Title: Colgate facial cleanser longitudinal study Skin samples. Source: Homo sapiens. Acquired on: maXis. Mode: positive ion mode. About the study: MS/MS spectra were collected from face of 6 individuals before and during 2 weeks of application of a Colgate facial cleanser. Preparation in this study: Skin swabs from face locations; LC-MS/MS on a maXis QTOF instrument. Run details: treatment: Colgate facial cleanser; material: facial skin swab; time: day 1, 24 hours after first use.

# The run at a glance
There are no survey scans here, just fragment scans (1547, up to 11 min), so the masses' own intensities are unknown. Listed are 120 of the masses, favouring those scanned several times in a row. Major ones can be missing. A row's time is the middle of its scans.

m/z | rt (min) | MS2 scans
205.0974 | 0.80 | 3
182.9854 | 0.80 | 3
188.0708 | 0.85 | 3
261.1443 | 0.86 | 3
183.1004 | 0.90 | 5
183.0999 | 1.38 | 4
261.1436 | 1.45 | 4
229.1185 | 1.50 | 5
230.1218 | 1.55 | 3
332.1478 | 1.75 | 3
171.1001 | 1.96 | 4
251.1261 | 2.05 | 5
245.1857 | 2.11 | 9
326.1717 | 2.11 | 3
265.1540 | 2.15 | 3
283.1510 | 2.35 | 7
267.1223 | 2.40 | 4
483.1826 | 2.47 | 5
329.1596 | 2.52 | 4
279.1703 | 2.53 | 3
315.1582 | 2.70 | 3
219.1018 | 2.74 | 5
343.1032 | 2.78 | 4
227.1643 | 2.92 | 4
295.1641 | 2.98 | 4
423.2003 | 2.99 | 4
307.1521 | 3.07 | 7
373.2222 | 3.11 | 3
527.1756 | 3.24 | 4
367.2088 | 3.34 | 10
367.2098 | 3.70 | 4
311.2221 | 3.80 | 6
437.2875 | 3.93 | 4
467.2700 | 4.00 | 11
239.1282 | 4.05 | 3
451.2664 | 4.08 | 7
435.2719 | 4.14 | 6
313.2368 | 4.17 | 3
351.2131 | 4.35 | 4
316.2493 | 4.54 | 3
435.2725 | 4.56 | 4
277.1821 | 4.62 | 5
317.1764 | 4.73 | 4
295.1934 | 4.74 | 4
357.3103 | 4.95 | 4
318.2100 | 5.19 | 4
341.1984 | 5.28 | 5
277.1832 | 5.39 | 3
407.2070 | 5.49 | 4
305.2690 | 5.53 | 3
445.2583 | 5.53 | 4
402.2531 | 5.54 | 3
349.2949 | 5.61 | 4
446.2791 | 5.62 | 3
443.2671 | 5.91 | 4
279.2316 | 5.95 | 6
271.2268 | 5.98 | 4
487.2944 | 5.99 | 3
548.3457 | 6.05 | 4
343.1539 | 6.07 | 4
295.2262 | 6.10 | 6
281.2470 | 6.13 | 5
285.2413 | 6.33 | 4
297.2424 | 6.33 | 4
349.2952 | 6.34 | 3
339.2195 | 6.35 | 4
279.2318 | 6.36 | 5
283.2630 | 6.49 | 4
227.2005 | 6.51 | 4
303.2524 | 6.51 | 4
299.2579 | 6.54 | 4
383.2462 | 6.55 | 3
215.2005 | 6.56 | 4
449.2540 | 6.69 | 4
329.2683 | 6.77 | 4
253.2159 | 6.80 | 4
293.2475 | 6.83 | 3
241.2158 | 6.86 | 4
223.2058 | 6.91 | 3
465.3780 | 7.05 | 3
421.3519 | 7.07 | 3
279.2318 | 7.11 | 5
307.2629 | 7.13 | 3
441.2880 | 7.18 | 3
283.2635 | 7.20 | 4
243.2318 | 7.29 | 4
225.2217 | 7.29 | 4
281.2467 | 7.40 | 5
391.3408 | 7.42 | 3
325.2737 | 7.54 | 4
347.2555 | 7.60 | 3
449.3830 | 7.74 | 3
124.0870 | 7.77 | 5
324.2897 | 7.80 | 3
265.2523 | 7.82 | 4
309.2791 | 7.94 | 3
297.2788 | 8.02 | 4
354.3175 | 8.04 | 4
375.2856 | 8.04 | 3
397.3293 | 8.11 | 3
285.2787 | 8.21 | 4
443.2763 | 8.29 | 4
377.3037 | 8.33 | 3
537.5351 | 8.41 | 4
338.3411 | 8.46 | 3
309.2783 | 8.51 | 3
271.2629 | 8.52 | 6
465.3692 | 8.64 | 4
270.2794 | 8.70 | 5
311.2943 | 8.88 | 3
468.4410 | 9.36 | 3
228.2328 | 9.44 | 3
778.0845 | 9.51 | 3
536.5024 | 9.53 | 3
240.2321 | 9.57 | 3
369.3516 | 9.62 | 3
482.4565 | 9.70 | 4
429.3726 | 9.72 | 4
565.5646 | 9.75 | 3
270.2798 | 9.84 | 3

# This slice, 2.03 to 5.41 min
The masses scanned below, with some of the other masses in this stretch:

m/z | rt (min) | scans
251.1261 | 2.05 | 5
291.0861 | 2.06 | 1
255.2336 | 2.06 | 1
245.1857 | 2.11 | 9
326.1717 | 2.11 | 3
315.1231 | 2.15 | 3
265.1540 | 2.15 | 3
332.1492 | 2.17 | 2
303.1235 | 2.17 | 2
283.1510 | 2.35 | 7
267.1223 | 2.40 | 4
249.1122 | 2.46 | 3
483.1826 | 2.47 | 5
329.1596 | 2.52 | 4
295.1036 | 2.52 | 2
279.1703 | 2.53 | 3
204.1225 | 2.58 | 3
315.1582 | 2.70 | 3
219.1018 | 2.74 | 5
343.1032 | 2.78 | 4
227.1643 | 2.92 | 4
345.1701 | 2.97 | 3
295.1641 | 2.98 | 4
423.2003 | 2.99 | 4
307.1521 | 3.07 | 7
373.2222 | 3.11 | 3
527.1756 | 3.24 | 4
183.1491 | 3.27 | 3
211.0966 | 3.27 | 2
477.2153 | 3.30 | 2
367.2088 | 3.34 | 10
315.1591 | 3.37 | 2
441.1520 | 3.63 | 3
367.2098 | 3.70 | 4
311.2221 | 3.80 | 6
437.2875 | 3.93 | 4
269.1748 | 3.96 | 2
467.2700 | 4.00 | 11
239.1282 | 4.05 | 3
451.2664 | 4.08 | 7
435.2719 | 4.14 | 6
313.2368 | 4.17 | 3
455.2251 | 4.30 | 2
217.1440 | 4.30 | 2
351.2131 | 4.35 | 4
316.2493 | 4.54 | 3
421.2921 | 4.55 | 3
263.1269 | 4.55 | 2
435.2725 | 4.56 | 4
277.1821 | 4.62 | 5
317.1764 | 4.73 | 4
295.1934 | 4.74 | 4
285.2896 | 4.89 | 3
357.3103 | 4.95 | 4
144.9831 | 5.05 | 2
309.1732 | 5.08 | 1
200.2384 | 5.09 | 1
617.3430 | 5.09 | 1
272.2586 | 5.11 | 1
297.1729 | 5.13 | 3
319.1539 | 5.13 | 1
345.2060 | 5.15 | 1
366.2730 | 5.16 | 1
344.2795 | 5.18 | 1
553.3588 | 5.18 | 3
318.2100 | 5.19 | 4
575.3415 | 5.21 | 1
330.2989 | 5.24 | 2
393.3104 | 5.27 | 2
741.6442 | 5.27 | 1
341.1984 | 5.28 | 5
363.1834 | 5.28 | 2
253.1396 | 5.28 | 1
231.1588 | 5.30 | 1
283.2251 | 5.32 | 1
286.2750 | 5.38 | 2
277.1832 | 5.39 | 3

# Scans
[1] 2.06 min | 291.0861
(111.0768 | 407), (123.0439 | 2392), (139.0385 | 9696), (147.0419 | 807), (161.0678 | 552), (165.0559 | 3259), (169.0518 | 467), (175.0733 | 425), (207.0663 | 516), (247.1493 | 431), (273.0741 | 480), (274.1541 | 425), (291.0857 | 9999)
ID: Likely formula C15H14O6 ([M+H]+, ion C15H15O6+). This scan alone may not settle the call.
Peak assignments:
291.0857 C15H15O6+ (precursor)
273.0741 C15H13O5+ loss of H2O
207.0663 C11H11O4+ loss of C4H4O2
139.0385 C7H7O3+ loss of C8H8O3
123.0439 C7H7O2+ loss of C8H8O4
Structure candidates for C15H14O6 [M+H]+, most likely first:
epicatechin, Oc1cc(O)c2c(c1)OC(c1ccc(O)c(O)c1)C(O)C2: 0.19
3`,4,4`,5,7-Pentahydroxyflavan, Oc1cc(O)c2c(c1)OC(c1ccc(O)c(O)c1)CC2O: 0.03
O=C1C=CC(C2Oc3cc(O)cc(O)c3CC2O)CC1=O: 0.03
not listed: 0.75

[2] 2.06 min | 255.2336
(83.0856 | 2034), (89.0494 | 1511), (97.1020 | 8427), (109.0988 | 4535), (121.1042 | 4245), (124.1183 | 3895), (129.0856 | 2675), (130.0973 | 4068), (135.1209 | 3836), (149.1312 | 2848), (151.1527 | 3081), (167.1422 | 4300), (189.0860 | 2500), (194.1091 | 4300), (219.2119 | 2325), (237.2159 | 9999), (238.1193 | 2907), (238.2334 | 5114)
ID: Precursor loses 2 H2O to 219.2119. Fragments with one fitting formula: 97.1020 C7H13+, 83.0856 C6H11+. Formula: undetermined. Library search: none.

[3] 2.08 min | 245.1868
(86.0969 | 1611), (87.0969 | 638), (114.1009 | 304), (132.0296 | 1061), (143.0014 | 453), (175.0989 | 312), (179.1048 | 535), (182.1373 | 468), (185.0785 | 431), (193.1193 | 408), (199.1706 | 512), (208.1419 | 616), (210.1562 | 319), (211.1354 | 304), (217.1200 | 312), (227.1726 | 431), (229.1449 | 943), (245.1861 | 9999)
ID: Composition C12H25N2O3+; not identified further. This scan alone may not settle the call.

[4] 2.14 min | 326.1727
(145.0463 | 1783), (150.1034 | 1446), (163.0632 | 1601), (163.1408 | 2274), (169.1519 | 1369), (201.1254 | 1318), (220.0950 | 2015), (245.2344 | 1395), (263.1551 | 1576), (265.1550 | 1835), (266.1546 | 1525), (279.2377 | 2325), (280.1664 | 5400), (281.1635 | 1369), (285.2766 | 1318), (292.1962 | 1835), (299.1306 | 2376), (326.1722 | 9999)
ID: Ion formula probably C20H24NO3+. This scan alone may not settle the call.

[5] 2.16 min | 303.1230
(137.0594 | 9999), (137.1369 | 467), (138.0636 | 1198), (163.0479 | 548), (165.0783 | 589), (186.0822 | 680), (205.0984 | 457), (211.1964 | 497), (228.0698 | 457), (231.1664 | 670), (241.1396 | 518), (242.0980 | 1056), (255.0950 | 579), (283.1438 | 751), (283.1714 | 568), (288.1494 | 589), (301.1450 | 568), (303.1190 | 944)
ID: Ion formula probably C17H19O5+.
Peak assignments:
303.1190 C17H19O5+ (precursor)
137.0594 C8H9O2+ loss of C9H10O3

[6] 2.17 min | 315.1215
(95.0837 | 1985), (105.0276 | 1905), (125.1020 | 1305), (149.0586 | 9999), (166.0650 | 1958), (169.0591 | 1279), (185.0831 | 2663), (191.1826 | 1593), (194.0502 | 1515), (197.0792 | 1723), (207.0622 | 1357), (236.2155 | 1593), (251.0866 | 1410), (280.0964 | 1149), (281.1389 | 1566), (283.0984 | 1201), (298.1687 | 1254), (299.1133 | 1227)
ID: Ion formula probably C18H19O5+. Much of the strong signal is not assigned to this ion.

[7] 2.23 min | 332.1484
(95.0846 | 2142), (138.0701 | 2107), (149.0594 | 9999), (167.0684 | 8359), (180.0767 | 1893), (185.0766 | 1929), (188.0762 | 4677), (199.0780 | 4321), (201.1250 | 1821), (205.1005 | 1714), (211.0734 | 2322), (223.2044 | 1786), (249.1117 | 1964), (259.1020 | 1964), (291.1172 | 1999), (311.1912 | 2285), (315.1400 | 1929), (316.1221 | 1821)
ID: Likely formula C18H21NO5 ([M+H]+, ion C18H22NO5+). Much of the strong signal is not assigned to this ion.

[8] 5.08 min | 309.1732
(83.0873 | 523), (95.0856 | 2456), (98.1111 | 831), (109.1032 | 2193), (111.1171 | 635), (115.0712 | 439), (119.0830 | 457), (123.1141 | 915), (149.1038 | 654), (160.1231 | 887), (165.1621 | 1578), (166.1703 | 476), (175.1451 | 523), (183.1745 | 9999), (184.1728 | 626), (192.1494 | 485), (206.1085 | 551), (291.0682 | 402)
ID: Likely formula C14H28O5S ([M+H]+, ion C14H29O5S+). This scan alone may not settle the call.
Peak assignments:
183.1745 C12H23O+ loss of C2H6O4S
111.1171 C8H15+ loss of C6H14O5S
95.0856 C7H11+
Structure candidates for C14H28O5S [M+H]+, most likely first:
2-dodecanoyloxyethanesulfonic acid, CCCCCCCCCCCC(=O)OCCS(=O)(=O)O: 0.26
2-hydroxyethylsulfonyl dodecanoate, CCCCCCCCCCCC(=O)OS(=O)(=O)CCO: 0.03
not listed: 0.71

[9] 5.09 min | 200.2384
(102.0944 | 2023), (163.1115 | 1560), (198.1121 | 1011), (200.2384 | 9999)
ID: Ion formula probably C13H30N+. This scan alone may not settle the call.

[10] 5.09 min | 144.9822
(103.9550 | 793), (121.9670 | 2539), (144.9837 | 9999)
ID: Ion formula probably C5H2N2NaS+. This scan alone may not settle the call.

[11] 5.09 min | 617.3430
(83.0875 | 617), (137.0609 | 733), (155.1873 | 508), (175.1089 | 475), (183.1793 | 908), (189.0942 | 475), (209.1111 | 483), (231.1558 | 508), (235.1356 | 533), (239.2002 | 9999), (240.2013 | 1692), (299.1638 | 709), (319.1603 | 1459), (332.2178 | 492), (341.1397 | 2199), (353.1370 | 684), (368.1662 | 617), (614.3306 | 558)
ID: Ion formula probably C28H57O10S2+. This scan alone may not settle the call.
Peak assignments:
299.1638 C19H23O3+
239.2002 C15H27O2+
235.1356 C11H23O3S+
189.0942 C9H17O2S+
137.0609 C8H9O2+

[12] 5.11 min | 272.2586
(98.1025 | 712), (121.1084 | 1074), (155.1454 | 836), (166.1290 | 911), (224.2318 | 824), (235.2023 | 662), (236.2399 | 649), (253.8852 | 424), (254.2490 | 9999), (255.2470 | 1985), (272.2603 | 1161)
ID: Likely formula C16H33NO2 ([M+H]+, ion C16H34NO2+). This scan alone may not settle the call.
Peak assignments:
272.2603 C16H34NO2+ (precursor)
254.2490 C16H32NO+ loss of H2O

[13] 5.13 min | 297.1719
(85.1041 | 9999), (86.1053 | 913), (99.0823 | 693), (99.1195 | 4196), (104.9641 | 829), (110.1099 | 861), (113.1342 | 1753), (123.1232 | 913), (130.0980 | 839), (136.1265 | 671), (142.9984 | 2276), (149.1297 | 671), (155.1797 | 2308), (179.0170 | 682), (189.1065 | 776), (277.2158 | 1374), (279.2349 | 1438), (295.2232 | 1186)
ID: Fragments with one fitting formula: 155.1797 C11H23+, 142.9984 C5H3O5+. Formula: undetermined. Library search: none.

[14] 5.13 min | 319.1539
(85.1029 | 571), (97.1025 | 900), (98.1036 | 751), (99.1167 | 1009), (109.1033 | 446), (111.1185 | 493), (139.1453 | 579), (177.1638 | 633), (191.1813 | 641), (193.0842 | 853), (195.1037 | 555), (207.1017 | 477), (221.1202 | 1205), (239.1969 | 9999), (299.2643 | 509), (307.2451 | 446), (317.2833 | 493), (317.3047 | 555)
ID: Precursor loses SO3 to 239.1969. Fragments with one fitting formula: 99.1167 C7H15+. Formula: undetermined. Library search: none.

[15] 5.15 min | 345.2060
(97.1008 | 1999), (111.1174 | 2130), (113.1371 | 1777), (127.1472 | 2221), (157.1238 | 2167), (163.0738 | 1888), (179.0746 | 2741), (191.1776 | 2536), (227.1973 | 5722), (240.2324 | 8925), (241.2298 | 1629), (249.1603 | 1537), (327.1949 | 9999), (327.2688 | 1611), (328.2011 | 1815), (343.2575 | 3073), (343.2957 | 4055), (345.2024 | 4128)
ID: Composition C21H29O4+; not identified further. Much of the strong signal is not assigned to this ion.

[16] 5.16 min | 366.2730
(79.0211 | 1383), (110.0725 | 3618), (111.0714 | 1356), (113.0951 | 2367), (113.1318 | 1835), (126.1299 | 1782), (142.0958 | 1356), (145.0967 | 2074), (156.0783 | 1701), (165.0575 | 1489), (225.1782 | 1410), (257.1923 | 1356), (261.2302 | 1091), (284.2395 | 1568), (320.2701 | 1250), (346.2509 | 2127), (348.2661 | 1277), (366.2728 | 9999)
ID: Ion formula probably C20H36N3O3+.
Peak assignments:
366.2728 C20H36N3O3+ (precursor)
348.2661 C20H34N3O2+ loss of H2O
320.2701 C19H34N3O+ loss of CH2O2
145.0967 C6H13N2O2+
113.1318 C8H17+
113.0951 C7H13O+

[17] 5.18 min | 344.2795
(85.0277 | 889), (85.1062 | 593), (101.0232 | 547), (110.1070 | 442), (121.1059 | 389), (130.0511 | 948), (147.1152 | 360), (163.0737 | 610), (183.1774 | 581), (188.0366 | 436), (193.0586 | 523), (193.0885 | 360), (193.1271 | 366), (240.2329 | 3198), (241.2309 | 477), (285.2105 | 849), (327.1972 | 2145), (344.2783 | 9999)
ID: Ion formula probably C19H38NO4+.

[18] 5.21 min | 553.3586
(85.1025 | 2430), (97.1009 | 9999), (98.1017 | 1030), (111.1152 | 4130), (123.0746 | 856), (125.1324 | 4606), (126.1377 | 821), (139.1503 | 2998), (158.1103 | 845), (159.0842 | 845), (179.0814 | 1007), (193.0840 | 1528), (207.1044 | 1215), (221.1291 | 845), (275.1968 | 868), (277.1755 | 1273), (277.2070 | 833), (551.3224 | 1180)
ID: Fragments with one fitting formula: 125.1324 C9H17+, 97.1009 C7H13+. Formula: undetermined. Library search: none.

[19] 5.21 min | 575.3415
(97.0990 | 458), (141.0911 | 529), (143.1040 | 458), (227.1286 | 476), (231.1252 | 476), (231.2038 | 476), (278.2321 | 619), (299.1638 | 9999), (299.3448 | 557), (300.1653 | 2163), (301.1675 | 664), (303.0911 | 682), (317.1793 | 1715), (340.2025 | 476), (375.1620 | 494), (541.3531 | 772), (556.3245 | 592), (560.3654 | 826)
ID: Composition C29H51O11+; not identified further. This scan alone may not settle the call.
Peak assignments:
375.1620 C17H27O9+
303.0911 C9H19O11+
299.1638 C19H23O3+
227.1286 C12H19O4+
141.0911 C8H13O2+

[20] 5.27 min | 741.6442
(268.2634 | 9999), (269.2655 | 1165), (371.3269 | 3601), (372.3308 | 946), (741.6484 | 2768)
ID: Ion formula probably C42H85N4O6+.
Peak assignments:
741.6484 C42H85N4O6+ (precursor)
371.3269 C21H43N2O3+
268.2634 C17H34NO+

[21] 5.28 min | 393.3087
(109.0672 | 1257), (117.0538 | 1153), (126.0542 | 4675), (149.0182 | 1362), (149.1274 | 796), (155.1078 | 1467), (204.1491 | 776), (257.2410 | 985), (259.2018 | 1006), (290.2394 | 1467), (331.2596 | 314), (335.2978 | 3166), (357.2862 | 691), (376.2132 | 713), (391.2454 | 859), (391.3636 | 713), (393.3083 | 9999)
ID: Tentatively Myristamidopropyl betaine, CCCCCCCCCCCCCC(=O)NCCC[N+](C)(C)CC(=O)[O-] or a related isomer (C21H42N2O3, [M+Na]+). This scan alone may not settle the call.
Peak assignments:
393.3083 C21H42N2NaO3+ (precursor)
331.2596 C20H36NaO2+ loss of CH6N2O
155.1078 C9H15O2+
149.1274 C6H17N2O2+
126.0542 C6H8NO2+
117.0538 C5H9O3+

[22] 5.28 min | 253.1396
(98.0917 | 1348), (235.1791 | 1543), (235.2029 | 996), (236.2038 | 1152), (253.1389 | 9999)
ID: Composition C12H22NaO4+; not identified further. This scan alone may not settle the call.

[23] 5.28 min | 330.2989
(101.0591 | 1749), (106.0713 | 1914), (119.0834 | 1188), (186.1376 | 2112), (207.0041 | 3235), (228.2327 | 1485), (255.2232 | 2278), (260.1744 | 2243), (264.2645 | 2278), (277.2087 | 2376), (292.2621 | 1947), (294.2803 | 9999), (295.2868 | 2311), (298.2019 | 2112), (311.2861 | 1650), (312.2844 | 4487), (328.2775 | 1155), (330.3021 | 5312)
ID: Composition C19H40NO3+; not identified further.

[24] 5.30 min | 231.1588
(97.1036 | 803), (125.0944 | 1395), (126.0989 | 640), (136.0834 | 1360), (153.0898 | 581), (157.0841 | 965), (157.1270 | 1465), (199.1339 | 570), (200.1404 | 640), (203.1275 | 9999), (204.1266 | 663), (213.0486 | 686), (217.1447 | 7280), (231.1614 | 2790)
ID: Tentatively 9-O-ethyl 1-O-methyl nonanedioate, CCOC(=O)CCCCCCCC(=O)OC (C12H22O4, [M+H]+).
Peak assignments:
231.1614 C12H23O4+ (precursor)
217.1447 C11H21O4+ loss of CH2
203.1275 C10H19O4+ loss of C2H4
199.1339 C11H19O3+ loss of CH4O
153.0898 C9H13O2+
Structure candidates for C12H22O4 [M+H]+, most likely first:
9-O-ethyl 1-O-methyl nonanedioate, CCOC(=O)CCCCCCCC(=O)OC: 0.62
not listed: 0.38

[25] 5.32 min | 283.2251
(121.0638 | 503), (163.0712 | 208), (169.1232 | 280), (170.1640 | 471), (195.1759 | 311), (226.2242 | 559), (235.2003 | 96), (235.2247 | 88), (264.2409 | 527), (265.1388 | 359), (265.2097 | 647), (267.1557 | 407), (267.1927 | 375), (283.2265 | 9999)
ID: Fragments with one fitting formula: 170.1640 C9H20N3+. Formula: undetermined. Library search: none.

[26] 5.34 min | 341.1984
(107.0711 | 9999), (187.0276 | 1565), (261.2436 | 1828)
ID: Tentatively 2-(2-undecoxyethoxy)ethyl hydrogen sulfate, CCCCCCCCCCCOCCOCCOS(=O)(=O)O or a related isomer (C15H32O6S, [M+H]+).
Peak assignments:
261.2436 C15H33O3+ loss of SO3
187.0276 C4H11O6S+ loss of C11H22
107.0711 C4H11O3+

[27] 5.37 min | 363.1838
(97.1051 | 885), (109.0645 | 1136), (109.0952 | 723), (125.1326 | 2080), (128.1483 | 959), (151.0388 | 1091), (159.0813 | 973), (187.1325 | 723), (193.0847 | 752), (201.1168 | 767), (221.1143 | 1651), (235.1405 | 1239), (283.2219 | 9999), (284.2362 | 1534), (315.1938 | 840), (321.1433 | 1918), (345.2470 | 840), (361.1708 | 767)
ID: Ion formula probably C15H32NaO6S+. This scan alone may not settle the call.
Peak assignments:
283.2219 C15H32NaO3+ loss of SO3
187.1325 C10H19O3+
159.0813 C11H11O+
125.1326 C9H17+
109.0645 C7H9O+
Structure candidates for C15H32O6S [M+Na]+, most likely first:
2-(2-undecoxyethoxy)ethyl hydrogen sulfate, CCCCCCCCCCCOCCOCCOS(=O)(=O)O: 0.13
(3-dodecoxy-2-hydroxypropyl) hydrogen sulfate, CCCCCCCCCCCCOCC(O)COS(=O)(=O)O: 0.07
not listed: 0.80

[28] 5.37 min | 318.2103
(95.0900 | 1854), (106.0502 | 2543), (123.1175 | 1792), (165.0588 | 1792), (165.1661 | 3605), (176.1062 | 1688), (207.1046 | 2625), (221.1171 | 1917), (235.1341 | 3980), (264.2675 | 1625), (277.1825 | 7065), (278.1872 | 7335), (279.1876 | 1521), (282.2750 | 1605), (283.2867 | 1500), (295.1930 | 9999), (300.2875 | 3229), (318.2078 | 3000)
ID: Ion formula probably C16H32NO3S+. This scan alone may not settle the call.

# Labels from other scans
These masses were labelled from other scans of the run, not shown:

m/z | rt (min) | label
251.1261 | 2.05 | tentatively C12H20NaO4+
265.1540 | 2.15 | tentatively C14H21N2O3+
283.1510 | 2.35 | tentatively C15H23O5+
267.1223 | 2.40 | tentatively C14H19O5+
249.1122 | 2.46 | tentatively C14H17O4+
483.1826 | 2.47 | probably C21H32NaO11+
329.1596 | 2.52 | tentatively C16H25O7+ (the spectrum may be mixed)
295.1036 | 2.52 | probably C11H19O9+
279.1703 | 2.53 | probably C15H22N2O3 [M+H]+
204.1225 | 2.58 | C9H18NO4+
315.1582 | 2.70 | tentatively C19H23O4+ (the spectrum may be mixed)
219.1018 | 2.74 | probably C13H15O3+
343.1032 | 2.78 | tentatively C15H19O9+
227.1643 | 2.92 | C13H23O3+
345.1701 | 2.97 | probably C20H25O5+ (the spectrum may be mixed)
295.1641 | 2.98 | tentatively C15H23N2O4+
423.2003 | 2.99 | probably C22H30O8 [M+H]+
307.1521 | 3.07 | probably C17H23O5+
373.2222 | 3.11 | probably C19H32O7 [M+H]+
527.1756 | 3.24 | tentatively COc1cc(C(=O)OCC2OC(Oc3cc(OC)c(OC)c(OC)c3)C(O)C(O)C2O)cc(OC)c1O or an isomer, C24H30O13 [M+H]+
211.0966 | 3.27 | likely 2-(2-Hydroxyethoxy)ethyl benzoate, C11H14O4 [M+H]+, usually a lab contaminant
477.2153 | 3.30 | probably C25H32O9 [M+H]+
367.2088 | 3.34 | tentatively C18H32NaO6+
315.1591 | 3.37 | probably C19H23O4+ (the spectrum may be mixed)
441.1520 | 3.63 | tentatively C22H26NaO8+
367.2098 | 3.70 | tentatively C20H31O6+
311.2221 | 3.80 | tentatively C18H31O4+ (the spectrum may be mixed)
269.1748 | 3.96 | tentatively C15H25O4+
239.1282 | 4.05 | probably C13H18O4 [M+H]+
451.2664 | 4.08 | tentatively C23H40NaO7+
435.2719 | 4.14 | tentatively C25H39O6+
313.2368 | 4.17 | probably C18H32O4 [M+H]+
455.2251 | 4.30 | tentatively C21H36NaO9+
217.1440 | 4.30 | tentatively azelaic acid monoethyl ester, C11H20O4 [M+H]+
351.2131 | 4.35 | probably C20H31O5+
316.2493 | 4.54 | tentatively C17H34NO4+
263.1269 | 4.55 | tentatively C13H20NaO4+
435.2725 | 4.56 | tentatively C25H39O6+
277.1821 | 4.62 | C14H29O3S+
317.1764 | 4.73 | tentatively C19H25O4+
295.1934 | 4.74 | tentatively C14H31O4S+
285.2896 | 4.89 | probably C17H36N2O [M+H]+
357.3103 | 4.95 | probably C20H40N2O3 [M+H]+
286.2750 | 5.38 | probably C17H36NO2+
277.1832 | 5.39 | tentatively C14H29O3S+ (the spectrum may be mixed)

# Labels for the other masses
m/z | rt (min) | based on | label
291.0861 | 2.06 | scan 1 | probably C15H14O6 [M+H]+
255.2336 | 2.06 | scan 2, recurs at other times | unknown (perhaps background, or a peak's tail)
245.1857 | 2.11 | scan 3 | probably C12H25N2O3+
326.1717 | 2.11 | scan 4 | tentatively C20H24NO3+
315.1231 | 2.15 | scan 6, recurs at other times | tentatively C18H19O5+ (the spectrum may be mixed) (perhaps background, or a peak's tail)
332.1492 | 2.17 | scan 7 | probably C18H21NO5 [M+H]+ (the spectrum may be mixed)
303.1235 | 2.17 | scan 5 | tentatively C17H19O5+
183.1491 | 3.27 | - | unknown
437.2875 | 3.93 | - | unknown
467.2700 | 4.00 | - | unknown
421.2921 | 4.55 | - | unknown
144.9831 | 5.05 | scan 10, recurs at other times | tentatively C5H2N2NaS+ (perhaps background, or a peak's tail)
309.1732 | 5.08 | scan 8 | probably C14H28O5S [M+H]+
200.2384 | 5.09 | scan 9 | tentatively C13H30N+
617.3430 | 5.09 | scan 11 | tentatively C28H57O10S2+
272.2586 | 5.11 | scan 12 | probably C16H33NO2 [M+H]+
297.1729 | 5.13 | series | probably a PEG-type polymer or detergent, in a series with steps of C2H4O
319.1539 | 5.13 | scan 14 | unknown
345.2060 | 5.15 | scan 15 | probably C21H29O4+ (the spectrum may be mixed)
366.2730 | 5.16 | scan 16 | tentatively C20H36N3O3+
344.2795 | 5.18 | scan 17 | tentatively C19H38NO4+
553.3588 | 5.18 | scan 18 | unknown
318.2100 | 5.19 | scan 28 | tentatively C16H32NO3S+
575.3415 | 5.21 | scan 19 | probably C29H51O11+
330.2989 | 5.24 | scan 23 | probably C19H40NO3+
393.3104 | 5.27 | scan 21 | tentatively Myristamidopropyl betaine or an isomer, C21H42N2O3 [M+Na]+, usually a lab contaminant
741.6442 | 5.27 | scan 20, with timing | probably [2M+H]+ of the molecule that gives 393.3104 (tentatively Myristamidopropyl betaine or an isomer), usually a lab contaminant
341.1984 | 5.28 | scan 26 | tentatively 2-(2-undecoxyethoxy)ethyl hydrogen sulfate or an isomer, C15H32O6S [M+H]+, usually a lab contaminant
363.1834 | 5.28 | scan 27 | tentatively C15H32NaO6S+
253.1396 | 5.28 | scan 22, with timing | probably [M+Na]+ of the molecule that gives 231.1588 (tentatively 9-O-ethyl 1-O-methyl nonanedioate)
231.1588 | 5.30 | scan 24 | tentatively 9-O-ethyl 1-O-methyl nonanedioate, C12H22O4 [M+H]+
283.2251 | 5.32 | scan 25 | unknown

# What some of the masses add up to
- At 5.27 min, 2 masses probably come from one molecule, tentatively Myristamidopropyl betaine or an isomer (C21H42N2O3), usually a lab contaminant: 393.3104 [M+Na]+ and 741.6442 [2M+H]+.
- At 5.30 min, 2 masses probably come from one molecule, tentatively 9-O-ethyl 1-O-methyl nonanedioate (C12H22O4): 231.1588 [M+H]+ and 253.1396 [M+Na]+.